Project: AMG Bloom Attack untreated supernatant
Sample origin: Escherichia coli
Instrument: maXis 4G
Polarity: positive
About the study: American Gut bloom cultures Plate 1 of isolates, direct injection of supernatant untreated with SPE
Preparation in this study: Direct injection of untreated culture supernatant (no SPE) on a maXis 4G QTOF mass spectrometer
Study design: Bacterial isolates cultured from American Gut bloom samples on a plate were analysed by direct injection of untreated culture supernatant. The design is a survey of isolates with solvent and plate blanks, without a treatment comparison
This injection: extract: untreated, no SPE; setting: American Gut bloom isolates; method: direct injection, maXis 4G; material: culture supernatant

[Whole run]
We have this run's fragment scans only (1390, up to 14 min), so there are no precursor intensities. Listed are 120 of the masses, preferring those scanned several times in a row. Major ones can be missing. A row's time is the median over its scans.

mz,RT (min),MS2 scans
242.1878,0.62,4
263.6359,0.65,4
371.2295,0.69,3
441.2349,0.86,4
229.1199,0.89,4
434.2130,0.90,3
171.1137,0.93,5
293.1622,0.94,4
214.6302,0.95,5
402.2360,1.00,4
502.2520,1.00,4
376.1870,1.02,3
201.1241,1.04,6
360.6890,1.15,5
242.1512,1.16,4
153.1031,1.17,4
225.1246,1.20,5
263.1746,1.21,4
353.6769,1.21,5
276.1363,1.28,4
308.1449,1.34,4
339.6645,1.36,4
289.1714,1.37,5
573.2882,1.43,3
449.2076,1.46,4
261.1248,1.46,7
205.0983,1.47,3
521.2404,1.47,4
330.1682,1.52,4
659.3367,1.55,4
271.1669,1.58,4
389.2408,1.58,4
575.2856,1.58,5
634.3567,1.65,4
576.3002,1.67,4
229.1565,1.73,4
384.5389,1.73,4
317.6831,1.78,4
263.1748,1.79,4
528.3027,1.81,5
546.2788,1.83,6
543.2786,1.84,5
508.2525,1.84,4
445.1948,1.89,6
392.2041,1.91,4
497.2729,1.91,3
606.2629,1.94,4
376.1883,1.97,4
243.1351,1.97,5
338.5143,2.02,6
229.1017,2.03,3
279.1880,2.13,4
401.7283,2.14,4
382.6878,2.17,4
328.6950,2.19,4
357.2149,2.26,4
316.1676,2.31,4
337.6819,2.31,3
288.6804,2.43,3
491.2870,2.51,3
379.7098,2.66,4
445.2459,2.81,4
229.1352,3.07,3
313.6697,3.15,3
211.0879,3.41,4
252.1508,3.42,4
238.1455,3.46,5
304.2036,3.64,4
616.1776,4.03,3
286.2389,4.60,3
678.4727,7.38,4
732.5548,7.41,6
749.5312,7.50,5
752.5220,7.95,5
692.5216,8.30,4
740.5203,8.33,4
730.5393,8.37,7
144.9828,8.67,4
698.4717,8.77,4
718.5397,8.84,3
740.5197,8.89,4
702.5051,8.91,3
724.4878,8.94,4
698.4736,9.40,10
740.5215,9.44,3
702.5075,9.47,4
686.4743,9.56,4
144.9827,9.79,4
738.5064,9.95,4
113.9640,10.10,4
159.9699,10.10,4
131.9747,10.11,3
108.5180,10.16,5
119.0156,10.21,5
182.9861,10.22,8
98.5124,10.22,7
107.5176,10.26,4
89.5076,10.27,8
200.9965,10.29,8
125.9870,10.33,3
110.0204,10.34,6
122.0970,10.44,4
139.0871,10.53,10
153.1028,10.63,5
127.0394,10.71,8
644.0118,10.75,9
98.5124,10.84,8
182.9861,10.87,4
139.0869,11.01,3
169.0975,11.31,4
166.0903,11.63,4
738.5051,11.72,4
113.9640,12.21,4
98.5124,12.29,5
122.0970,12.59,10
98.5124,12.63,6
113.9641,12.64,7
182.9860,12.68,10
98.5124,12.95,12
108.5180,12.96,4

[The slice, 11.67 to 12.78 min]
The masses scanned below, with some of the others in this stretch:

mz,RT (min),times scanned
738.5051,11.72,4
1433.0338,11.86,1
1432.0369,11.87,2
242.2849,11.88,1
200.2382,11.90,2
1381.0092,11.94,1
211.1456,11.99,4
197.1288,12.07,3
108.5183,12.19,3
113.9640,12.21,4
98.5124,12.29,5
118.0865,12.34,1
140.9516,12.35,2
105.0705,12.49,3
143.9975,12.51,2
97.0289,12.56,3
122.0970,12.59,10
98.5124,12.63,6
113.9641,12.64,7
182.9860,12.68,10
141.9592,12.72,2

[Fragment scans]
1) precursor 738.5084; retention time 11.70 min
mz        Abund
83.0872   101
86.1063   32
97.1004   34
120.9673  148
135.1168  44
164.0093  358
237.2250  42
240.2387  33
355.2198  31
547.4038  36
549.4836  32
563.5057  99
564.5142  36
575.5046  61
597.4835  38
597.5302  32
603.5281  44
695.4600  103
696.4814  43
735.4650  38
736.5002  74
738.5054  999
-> Best ion formula, uncertain: C39H74NNaO8P+. Estimated probability 0.58.
Peak formulas, by exact mass: 97.1004 C7H13+; 135.1168 C10H15+; 164.0093 C2H8NNaO4P+; 549.4836 C33H66NaO4+ (C6H8NO4P lost); 563.5057 C36H67O4+ (C3H7NNaO4P lost); 597.4835 C37H66NaO4+ (C2H8NO4P lost); 695.4600 C37H69NaO8P+ (C2H5N lost)

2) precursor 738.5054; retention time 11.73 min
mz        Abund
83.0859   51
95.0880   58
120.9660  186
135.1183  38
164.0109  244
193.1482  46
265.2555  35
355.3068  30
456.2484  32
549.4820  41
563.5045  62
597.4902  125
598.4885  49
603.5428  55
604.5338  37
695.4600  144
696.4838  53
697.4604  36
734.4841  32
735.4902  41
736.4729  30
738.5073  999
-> Probably PE 34:2, C39H74NO8P, as [M+Na]+. Estimated probability 0.75.
Peak formulas, by exact mass: 83.0859 C6H11+; 604.5338 C38H70NO4+ (CH4NaO4P lost); 695.4600 C37H69NaO8P+ (C2H5N lost); 738.5073 C39H74NNaO8P+ (precursor)

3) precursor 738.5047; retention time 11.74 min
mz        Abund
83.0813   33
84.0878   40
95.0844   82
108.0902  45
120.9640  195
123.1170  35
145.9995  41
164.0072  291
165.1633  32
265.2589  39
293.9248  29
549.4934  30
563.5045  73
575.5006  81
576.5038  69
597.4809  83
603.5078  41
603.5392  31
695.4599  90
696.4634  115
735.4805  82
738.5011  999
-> Likely formula C39H74NO8P ([M+Na]+, ion C39H74NNaO8P+). Estimated probability 0.75. Likely class: Glycerophospholipids.
Peak formulas, by exact mass: 123.1170 C9H15+; 145.9995 C4H5NO3P+; 164.0072 C6H5NaO4+•; 165.1633 C12H21+; 549.4934 C38H63NO+•; 695.4599 C37H69NaO8P+ (C2H5N lost); 738.5011 C39H74NNaO8P+ (precursor)

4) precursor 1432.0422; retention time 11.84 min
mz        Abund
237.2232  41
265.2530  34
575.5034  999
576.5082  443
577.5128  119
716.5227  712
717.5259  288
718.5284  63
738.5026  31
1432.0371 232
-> The ion is C78H149N2O16P2+. Another ion of the same compound would help confirm this. Much of the strong signal is not assigned to this ion.

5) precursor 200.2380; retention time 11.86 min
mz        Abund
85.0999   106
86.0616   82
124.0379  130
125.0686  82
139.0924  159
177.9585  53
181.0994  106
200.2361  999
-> Best ion formula, uncertain: C13H30N+.

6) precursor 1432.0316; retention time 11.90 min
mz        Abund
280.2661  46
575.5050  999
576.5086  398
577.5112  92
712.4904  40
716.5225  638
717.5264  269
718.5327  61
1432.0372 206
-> The ion is C78H149N2O16P2+. Another ion of the same compound would help confirm this. Much of the strong signal is not assigned to this ion.

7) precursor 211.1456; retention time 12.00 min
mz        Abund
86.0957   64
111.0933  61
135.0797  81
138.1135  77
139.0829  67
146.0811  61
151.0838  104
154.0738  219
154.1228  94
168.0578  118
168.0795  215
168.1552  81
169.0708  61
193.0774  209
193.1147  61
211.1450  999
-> Best ion formula, uncertain: C11H19N2O2+. A better scan would help confirm this.

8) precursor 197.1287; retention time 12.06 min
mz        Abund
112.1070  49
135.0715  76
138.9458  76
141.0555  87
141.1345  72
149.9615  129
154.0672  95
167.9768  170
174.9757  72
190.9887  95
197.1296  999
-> Best ion formula, uncertain: C10H17N2O2+. A better scan would help confirm this.

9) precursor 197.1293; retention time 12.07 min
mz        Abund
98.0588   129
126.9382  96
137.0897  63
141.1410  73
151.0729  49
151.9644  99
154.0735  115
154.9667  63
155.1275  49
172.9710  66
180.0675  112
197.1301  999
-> Best ion formula, uncertain: C10H17N2O2+.

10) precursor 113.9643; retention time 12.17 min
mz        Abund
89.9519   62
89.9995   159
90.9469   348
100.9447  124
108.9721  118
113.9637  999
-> Likely inorganic or metal-containing ion. A better scan would help confirm this. Estimated probability 0.78.

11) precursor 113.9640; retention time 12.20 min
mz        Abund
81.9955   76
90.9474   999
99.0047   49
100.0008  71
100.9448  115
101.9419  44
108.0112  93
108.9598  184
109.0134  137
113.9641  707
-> Likely inorganic or metal-containing ion. Estimated probability 0.80.

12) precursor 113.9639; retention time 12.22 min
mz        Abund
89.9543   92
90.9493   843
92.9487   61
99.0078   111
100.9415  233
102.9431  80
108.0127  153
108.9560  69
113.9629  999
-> Likely inorganic or metal-containing ion. Estimated probability 0.80.

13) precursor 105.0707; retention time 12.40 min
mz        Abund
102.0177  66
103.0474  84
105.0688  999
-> Best ion formula, uncertain: C8H9+. A better scan would help confirm this.

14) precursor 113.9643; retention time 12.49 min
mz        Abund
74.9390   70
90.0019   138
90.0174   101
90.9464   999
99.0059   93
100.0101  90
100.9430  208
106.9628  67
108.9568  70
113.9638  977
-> Likely inorganic or metal-containing ion. Estimated probability 0.80.

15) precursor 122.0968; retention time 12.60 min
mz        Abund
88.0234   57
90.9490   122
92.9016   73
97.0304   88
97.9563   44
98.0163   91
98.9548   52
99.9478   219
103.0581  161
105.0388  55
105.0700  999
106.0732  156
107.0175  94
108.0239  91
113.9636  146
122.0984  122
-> The ion is C8H12N+. Estimated probability 0.98. Likely class: Benzene and substituted derivatives.
Peak formulas, by exact mass: 105.0700 C8H9+ (NH3 lost)

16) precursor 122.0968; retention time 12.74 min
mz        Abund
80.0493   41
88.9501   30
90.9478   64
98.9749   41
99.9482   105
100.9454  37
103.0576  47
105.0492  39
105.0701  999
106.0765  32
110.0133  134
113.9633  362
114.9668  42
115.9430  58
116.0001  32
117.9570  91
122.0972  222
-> The ion is C8H12N+. Estimated probability 0.98. Likely class: Benzene and substituted derivatives.
Peak formulas, by exact mass: 80.0493 C5H6N+ (C3H6 lost); 105.0701 C8H9+ (NH3 lost); 122.0972 C8H12N+ (precursor)

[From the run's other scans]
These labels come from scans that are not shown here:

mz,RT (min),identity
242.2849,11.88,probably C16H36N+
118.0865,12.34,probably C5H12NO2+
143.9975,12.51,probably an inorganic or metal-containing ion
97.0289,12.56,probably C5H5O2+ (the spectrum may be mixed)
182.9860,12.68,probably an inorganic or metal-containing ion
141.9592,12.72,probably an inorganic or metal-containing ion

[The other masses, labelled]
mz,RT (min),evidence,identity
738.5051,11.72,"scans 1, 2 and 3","likely PE 34:2, C39H74NO8P [M+Na]+"
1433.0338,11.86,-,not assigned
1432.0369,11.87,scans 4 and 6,probably C78H149N2O16P2+ (the spectrum may be mixed)
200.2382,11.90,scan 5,tentatively C13H30N+
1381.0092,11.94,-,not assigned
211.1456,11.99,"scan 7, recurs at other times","tentatively C11H19N2O2+ (perhaps background, or a peak's tail)"
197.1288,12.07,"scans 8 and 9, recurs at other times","tentatively C10H17N2O2+ (perhaps background, or a peak's tail)"
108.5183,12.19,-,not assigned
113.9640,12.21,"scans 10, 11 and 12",probably an inorganic or metal-containing ion
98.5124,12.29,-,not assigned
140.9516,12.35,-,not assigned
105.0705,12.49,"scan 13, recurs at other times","tentatively C8H9+ (perhaps background, or a peak's tail)"
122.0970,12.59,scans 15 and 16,C8H12N+
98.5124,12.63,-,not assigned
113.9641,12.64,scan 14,probably an inorganic or metal-containing ion